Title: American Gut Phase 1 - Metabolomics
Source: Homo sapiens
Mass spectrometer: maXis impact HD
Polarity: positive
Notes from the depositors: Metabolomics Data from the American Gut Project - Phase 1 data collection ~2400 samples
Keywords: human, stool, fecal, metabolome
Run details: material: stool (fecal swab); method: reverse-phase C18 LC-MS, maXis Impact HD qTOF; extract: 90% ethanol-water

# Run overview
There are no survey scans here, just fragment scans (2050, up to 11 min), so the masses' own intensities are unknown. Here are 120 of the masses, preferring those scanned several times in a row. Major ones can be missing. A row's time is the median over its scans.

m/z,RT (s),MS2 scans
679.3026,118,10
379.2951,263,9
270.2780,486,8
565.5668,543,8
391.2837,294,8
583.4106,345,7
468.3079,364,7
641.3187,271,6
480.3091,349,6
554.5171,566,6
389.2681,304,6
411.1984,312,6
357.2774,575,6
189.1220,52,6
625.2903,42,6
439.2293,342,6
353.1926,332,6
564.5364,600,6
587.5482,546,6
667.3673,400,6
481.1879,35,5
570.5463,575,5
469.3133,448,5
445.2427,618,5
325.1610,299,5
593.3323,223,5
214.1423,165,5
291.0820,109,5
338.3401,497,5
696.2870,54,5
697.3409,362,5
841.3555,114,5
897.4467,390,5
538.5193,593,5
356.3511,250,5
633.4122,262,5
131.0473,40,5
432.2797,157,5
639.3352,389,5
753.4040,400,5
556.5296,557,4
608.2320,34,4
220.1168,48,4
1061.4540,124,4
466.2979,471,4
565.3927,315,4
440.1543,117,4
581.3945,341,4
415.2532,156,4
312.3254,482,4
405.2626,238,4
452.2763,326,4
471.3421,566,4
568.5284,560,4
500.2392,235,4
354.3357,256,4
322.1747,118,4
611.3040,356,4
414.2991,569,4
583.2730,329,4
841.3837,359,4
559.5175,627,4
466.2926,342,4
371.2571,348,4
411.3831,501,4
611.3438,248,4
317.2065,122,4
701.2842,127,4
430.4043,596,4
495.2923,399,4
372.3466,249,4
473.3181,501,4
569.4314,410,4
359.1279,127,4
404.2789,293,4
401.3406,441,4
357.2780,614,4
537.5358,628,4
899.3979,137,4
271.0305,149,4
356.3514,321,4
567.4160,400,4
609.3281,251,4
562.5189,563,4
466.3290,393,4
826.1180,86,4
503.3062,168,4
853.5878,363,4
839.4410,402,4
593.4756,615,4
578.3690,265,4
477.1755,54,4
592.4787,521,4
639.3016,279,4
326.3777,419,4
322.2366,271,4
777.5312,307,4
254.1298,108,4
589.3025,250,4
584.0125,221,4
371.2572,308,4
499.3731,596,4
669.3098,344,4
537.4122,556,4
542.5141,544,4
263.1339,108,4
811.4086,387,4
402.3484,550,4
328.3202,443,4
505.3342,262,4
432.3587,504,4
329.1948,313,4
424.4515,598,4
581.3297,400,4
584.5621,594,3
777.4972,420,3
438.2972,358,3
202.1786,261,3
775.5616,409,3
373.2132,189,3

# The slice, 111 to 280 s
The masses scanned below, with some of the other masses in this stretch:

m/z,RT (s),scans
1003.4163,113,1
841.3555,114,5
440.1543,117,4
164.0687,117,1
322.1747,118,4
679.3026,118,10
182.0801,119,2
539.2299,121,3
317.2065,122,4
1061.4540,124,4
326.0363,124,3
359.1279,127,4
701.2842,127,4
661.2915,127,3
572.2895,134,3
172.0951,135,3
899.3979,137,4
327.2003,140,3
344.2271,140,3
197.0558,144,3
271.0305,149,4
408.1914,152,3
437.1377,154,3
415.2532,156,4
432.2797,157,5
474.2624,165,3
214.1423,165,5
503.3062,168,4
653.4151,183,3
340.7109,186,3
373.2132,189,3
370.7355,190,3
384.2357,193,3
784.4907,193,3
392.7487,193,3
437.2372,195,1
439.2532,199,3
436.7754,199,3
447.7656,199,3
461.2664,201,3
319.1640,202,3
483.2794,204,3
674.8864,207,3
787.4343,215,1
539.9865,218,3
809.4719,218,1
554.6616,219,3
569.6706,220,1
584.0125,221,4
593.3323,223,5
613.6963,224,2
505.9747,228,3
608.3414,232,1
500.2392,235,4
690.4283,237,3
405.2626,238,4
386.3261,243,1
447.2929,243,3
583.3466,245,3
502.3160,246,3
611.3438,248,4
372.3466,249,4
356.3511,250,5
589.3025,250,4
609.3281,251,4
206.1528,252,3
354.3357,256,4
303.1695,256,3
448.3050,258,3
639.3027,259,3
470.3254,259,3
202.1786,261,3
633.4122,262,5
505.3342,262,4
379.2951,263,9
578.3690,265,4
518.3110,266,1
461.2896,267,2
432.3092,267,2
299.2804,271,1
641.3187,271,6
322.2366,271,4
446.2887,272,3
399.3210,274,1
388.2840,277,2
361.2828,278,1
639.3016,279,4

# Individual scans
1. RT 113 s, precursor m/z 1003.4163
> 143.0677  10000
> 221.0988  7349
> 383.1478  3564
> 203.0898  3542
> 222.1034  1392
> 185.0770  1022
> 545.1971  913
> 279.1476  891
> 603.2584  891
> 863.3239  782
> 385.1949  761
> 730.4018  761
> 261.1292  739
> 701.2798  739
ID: No formula scored well. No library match.

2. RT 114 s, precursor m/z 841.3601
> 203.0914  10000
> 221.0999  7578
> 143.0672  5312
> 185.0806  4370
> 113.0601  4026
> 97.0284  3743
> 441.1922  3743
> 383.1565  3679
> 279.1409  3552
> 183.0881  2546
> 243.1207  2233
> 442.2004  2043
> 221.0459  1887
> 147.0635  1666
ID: Tentative composition C33H61O24+. A better scan would help confirm this.

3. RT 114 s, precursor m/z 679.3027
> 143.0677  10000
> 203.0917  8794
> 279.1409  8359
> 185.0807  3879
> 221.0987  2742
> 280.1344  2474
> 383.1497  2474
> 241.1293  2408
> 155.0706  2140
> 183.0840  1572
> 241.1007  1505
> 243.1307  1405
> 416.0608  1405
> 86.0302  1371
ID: Tentative composition C27H51O19+. A better scan would help confirm this.

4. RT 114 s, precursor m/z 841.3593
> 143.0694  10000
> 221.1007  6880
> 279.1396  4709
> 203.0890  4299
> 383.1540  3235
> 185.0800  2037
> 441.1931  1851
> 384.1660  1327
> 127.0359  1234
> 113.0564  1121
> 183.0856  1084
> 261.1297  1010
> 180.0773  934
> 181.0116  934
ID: Likely formula C33H60O24 ([M+H]+, ion C33H61O24+).
Peak formulas, by exact mass:
- 441.1931 C18H33O12+
- 383.1540 C15H27O11+
- 261.1297 C12H21O6+
- 221.1007 C9H17O6+
- 203.0890 C9H15O5+
- 185.0800 C9H13O4+
- 183.0856 C6H15O6+
- 181.0116 C8H5O5+
- 143.0694 C7H11O3+

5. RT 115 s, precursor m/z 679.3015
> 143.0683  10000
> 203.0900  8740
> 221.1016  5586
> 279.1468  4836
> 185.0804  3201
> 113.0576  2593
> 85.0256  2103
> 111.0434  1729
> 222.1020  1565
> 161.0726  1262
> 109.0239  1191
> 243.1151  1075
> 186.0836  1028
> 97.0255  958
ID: Low-mass fragments fit 111.0434 C6H7O2+. No formula scored well. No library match.

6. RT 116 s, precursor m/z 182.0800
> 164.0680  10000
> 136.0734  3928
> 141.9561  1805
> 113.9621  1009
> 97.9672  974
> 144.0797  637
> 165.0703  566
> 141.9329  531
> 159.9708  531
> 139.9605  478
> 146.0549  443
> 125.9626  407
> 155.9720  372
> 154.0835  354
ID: Composition C9H12NO3+; not identified further. A better scan would help confirm this.

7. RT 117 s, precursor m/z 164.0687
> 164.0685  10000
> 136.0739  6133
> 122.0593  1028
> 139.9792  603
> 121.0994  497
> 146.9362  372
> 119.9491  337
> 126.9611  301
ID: Low-mass fragments fit 122.0593 C7H8NO+. No formula scored well. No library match.

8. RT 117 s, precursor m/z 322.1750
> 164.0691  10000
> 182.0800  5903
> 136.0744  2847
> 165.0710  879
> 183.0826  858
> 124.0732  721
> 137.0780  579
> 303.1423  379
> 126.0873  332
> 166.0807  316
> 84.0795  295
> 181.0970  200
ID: Tentative composition C16H24N3O4+.
Peak formulas, by exact mass:
- 182.0800 C9H12NO3+
- 164.0691 C9H10NO2+
- 136.0744 C8H10NO+

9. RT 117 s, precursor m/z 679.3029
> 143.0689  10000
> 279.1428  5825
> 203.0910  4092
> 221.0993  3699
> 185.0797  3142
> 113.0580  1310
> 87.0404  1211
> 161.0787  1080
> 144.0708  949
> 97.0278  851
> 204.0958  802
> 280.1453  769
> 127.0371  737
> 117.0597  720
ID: Likely formula C27H50O19 ([M+H]+, ion C27H51O19+).
Peak formulas, by exact mass:
- 279.1428 C12H23O7+
- 221.0993 C9H17O6+
- 185.0797 C9H13O4+
- 161.0787 C7H13O4+
- 143.0689 C7H11O3+
- 127.0371 C6H7O3+
- 113.0580 C6H9O2+
- 97.0278 C5H5O2+

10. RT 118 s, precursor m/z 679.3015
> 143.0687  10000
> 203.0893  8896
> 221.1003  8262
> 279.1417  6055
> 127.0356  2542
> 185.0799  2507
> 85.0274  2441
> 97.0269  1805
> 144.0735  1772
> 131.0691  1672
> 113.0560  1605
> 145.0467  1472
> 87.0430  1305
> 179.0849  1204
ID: Likely formula C27H50O19 ([M+H]+, ion C27H51O19+). A better scan would help confirm this.
Peak formulas, by exact mass:
- 279.1417 C12H23O7+
- 221.1003 C9H17O6+
- 203.0893 C9H15O5+
- 185.0799 C9H13O4+
- 179.0849 C14H11+
- 143.0687 C7H11O3+
- 131.0691 C6H11O3+
- 97.0269 C5H5O2+
- 87.0430 C4H7O2+
- 85.0274 C4H5O2+

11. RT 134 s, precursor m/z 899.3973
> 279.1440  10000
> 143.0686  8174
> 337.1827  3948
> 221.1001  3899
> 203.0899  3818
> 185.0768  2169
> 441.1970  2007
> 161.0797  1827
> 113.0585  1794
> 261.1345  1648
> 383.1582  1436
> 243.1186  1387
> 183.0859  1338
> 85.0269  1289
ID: Low-mass fragments fit 85.0269 C4H5O2+. No formula scored well. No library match.

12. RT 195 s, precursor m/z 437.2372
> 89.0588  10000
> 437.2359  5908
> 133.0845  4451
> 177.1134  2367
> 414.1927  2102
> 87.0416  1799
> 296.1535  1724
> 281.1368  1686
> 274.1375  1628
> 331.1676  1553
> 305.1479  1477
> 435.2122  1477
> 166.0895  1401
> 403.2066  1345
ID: Low-mass fragments fit 89.0588 C4H9O2+. Possible markers: 89.0588 (polyethylene glycol unit). No formula scored well. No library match.

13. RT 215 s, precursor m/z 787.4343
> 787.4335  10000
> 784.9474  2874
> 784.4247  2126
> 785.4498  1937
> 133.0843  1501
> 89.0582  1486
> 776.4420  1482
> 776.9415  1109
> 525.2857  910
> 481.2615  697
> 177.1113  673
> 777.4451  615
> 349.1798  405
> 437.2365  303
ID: Low-mass fragments fit 89.0582 C4H9O2+. Possible markers: 89.0582 (polyethylene glycol unit). No formula scored well. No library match.

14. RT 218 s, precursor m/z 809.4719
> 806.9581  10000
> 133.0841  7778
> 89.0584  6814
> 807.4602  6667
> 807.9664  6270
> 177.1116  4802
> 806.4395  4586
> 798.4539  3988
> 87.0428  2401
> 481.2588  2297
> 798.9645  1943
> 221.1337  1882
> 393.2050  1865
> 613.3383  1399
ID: Low-mass fragments fit 89.0584 C4H9O2+, 87.0428 C4H7O2+. Possible markers: 89.0584 (polyethylene glycol unit). No formula scored well. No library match.

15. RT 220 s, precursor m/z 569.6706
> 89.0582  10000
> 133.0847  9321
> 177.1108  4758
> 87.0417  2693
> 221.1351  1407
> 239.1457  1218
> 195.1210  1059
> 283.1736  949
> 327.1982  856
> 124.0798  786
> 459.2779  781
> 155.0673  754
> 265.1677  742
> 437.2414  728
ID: Low-mass fragments fit 89.0582 C4H9O2+. Possible markers: 89.0582 (polyethylene glycol unit). No formula scored well. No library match.

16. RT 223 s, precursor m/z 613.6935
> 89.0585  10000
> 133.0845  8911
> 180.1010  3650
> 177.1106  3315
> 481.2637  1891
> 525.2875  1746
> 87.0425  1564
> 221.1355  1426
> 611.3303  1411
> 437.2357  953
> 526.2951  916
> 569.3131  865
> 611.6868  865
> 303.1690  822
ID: Low-mass fragments fit 89.0585 C4H9O2+, 87.0425 C4H7O2+. Possible markers: 89.0585 (polyethylene glycol unit). No formula scored well. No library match.

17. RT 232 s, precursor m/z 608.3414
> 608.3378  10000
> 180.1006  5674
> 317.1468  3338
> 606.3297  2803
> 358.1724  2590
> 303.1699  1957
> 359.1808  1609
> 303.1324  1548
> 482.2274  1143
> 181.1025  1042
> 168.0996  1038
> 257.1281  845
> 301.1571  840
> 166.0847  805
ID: No formula scored well. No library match.

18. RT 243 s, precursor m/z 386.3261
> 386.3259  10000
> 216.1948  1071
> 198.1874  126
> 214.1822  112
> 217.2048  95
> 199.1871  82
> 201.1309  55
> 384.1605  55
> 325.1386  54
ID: Candidate ion formulas, none certain: C22H44NO4+, score 0.44. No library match.

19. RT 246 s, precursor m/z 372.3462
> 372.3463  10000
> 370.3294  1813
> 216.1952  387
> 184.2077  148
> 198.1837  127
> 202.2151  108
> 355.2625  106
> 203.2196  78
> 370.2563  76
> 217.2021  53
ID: Likely formula C22H46NO3 ([M]+, ion C22H46NO3+).

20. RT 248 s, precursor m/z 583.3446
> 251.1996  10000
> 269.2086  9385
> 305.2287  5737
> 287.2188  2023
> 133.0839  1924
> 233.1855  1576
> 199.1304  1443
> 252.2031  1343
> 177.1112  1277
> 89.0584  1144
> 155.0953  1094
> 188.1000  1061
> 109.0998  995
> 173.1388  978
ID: Low-mass fragments fit 109.0998 C8H13+, 89.0584 C4H9O2+. No formula scored well. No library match.

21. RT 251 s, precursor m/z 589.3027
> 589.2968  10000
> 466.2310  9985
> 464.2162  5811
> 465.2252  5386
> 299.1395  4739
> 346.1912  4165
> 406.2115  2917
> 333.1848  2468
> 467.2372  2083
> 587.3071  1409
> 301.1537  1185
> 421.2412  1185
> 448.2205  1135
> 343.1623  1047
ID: Likely formula C33H40N4O6 ([M+H]+, ion C33H41N4O6+). Likely class: Tetrapyrroles and derivatives.
Peak formulas, by exact mass:
- 589.2968 C33H41N4O6+ (precursor)
- 465.2252 C28H33O6+
- 448.2205 C26H30N3O4+
- 421.2412 C21H33N4O5+
- 346.1912 C24H26O2+•
- 343.1623 C19H23N2O4+
- 301.1537 C17H21N2O3+
- 299.1395 C22H19O+
Structure candidates for C33H40N4O6 [M+H]+, most likely first:
- 0.12 CC=C1C(=CC2=NC(=Cc3[nH]c(CC4NC(=O)C(CC)=C4C)c(C)c3CCC(=O)O)C(CCC(=O)O)=C2C)NC(=O)C1C (in silico)
- 0.88 not listed

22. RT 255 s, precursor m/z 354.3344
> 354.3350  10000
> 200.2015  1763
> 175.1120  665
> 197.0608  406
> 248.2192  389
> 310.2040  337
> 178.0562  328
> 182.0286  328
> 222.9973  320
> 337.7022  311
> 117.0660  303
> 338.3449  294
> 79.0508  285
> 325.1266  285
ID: Tentative composition C22H44NO2+. A better scan would help confirm this.

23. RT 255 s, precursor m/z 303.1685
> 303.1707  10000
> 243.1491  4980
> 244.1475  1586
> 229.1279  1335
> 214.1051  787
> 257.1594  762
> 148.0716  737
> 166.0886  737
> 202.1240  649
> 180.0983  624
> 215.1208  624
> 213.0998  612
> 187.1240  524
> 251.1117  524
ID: No formula scored well. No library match.

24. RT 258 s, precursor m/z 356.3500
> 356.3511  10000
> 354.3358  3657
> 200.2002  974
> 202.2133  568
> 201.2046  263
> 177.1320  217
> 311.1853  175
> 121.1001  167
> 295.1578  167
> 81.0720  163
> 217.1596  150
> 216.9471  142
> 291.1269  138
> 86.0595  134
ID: Tentative composition C22H46NO2+. A better scan would help confirm this.

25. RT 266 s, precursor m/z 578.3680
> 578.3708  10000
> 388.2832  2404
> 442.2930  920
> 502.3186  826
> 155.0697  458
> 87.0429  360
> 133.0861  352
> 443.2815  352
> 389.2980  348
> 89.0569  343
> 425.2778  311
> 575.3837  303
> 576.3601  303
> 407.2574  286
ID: Low-mass fragments fit 155.0697 C8H11O3+, 87.0429 C4H7O2+. No formula scored well. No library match.

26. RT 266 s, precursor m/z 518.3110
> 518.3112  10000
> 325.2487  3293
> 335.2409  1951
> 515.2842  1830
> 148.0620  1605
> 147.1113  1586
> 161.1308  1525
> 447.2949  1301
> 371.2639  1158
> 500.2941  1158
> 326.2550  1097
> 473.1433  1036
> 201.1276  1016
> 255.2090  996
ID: Low-mass fragments fit 161.1308 C12H17+, 147.1113 C6H15N2O2+. No formula scored well. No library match.

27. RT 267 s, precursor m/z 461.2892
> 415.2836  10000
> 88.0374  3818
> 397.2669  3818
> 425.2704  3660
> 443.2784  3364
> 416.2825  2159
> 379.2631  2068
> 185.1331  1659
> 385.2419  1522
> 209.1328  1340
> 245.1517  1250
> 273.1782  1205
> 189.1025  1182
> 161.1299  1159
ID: Composition C27H41O6+; not identified further.

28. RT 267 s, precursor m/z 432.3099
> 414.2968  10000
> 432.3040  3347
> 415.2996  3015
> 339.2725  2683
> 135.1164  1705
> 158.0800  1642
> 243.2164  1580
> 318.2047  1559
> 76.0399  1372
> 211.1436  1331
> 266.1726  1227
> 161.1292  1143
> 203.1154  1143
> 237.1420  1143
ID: Composition C26H42NO4+; not identified further.
Peak formulas, by exact mass:
- 432.3040 C26H42NO4+ (precursor)
- 414.2968 C26H40NO3+ (H2O lost)
- 318.2047 C19H28NO3+
- 266.1726 C15H24NO3+
- 158.0800 C7H12NO3+
- 135.1164 C10H15+

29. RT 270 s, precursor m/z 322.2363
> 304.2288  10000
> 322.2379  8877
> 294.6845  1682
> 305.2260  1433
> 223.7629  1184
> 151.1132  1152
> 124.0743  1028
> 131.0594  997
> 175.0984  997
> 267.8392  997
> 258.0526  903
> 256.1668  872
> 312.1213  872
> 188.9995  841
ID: No formula scored well. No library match.

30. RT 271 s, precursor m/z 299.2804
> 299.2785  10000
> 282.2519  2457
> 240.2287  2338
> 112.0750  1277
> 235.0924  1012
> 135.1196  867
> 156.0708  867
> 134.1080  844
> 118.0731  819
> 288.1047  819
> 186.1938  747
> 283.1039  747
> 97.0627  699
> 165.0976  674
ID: Precursor loses NH3 to 282.2519. Candidate ion formulas, none certain: C16H35N4O+, score 0.76. The first would be C16H34N4O as [M+H]+. If C16H35N4O+: peaks explained: 282.2519 C16H32N3O+, 186.1938 C10H24N3+, 112.0750 C6H10NO+. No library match.

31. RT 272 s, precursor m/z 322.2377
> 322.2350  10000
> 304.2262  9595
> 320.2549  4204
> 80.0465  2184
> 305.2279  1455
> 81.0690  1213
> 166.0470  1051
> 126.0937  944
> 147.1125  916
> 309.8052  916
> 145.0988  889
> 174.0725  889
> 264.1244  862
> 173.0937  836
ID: Composition C19H32NO3+; not identified further.
Peak formulas, by exact mass:
- 322.2350 C19H32NO3+ (precursor)
- 304.2262 C19H30NO2+ (H2O lost)
- 173.0937 C12H13O+
- 81.0690 C6H9+

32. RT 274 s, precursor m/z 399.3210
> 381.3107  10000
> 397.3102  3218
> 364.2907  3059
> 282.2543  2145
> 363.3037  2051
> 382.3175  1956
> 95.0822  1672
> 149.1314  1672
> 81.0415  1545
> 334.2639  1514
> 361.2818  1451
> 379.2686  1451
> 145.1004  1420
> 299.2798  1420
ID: Low-mass fragments fit 149.1314 C11H17+, 145.1004 C11H13+. No formula scored well. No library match.

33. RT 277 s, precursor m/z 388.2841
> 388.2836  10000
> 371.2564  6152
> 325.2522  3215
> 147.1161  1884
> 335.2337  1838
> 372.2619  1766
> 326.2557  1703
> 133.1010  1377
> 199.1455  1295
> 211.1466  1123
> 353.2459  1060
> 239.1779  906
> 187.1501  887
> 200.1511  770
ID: Composition C24H38NO3+; not identified further.
Peak formulas, by exact mass:
- 388.2836 C24H38NO3+ (precursor)
- 371.2564 C24H35O3+ (NH3 lost)
- 353.2459 C24H33O2+ (H2O + NH3 lost)
- 335.2337 C24H31O+ (2 H2O + NH3 lost)
- 326.2557 C23H34O+•
- 239.1779 C18H23+
- 211.1466 C16H19+
- 199.1455 C15H19+
- 147.1161 C11H15+
- 133.1010 C10H13+
Structure candidates, most likely first:
- 0.07 3-Oxo-5beta-chola-7,9(11)-dien-24-oic Acid, CC(CCC(=O)O)C1CCC2C3=CCC4CC(=O)CCC4(C)C3=CCC21C as [M+NH4]+
- 0.06 CC(CCC(N)=O)C1CCC2C3CCC4CC(=O)CCC4(C)C3CC(=O)C12C as [M+H]+
- 0.05 CC(CCC(=O)O)C1CCC2C3C=CC4C=CCCC4(C)C3CC(=O)C12C as [M+NH4]+ (in silico)
- 0.82 not listed

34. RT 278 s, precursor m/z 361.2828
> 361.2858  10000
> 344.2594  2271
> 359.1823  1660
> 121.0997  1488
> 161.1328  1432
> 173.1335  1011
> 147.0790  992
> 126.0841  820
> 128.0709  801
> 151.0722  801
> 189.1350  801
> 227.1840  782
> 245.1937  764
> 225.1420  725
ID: Low-mass fragments fit 121.0997 C9H13+. No formula scored well. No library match.

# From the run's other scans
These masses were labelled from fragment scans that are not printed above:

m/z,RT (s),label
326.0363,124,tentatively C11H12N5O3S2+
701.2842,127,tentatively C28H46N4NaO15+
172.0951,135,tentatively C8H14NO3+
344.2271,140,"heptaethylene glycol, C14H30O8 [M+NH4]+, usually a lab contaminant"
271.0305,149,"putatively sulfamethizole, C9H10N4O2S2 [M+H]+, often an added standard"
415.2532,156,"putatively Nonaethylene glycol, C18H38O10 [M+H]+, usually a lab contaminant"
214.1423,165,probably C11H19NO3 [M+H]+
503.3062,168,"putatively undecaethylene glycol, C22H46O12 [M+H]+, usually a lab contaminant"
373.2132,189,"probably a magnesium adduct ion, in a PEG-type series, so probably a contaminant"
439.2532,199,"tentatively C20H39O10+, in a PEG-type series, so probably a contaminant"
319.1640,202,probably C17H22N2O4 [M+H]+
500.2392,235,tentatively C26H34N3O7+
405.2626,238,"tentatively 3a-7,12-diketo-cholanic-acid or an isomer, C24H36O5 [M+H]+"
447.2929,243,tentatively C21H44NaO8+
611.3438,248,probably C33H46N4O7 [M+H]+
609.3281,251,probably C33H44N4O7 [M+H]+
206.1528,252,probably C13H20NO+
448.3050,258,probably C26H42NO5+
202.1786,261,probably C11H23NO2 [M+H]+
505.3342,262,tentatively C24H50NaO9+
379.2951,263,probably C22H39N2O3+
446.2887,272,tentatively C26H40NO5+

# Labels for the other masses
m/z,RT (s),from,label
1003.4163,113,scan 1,no label
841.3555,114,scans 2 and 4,probably C33H60O24 [M+H]+
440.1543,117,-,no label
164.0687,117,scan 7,no label
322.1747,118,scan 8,tentatively C16H24N3O4+
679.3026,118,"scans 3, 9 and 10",probably C27H50O19 [M+H]+
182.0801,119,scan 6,probably C9H12NO3+
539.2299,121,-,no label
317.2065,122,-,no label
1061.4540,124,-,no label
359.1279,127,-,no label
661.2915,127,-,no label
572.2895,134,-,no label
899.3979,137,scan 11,no label
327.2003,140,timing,"probably [M+H]+ of the molecule that gives 344.2271 (heptaethylene glycol), usually a lab contaminant"
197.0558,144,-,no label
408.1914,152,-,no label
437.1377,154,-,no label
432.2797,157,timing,"probably [M+NH4]+ of the molecule that gives 415.2532 (putatively Nonaethylene glycol), usually a lab contaminant"
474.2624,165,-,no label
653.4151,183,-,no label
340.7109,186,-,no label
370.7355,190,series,"likely an ethoxylated polymer, in a series with steps of C2H4O"
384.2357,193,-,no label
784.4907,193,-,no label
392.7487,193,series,"likely an ethoxylated polymer, in a series with steps of C2H4O"
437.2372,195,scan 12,no label
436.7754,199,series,"likely an ethoxylated polymer, in a series with steps of C2H4O"
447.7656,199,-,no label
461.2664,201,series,"likely an ethoxylated polymer, in a series with steps of C2H4O"
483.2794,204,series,"likely an ethoxylated polymer, in a series with steps of C2H4O"
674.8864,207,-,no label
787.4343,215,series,"likely an ethoxylated polymer, in a series with steps of C2H4O"
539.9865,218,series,"likely an ethoxylated polymer, in a series with steps of C2H4O"
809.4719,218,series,"likely an ethoxylated polymer, in a series with steps of C2H4O"
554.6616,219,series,"likely an ethoxylated polymer, in a series with steps of C2H4O"
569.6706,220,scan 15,no label
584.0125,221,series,"likely an ethoxylated polymer, in a series with steps of C2H4O"
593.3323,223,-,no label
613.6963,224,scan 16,no label
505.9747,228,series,"likely an ethoxylated polymer, in a series with steps of C2H4O"
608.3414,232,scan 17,no label
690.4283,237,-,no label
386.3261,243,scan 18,no label
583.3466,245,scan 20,no label
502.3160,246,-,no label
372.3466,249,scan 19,probably C22H46NO3 [M]+
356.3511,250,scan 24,tentatively C22H46NO2+
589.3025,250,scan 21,probably C33H40N4O6 [M+H]+
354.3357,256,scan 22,tentatively C22H44NO2+
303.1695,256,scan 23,no label
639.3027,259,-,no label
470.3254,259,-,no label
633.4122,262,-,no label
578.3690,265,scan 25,no label
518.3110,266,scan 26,no label
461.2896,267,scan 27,probably C27H41O6+
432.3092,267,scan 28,C26H42NO4+
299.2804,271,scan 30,no label
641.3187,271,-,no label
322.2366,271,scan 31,C19H32NO3+
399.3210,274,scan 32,no label
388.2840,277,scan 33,C24H38NO3+
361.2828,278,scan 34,no label
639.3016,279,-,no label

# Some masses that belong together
- At 140 s, 2 masses probably come from one molecule, heptaethylene glycol (C14H30O8), usually a lab contaminant: 344.2271 [M+NH4]+ and 327.2003 [M+H]+.
- At 156 s, 2 masses probably come from one molecule, putatively Nonaethylene glycol (C18H38O10), usually a lab contaminant: 415.2532 [M+H]+ and 432.2797 [M+NH4]+.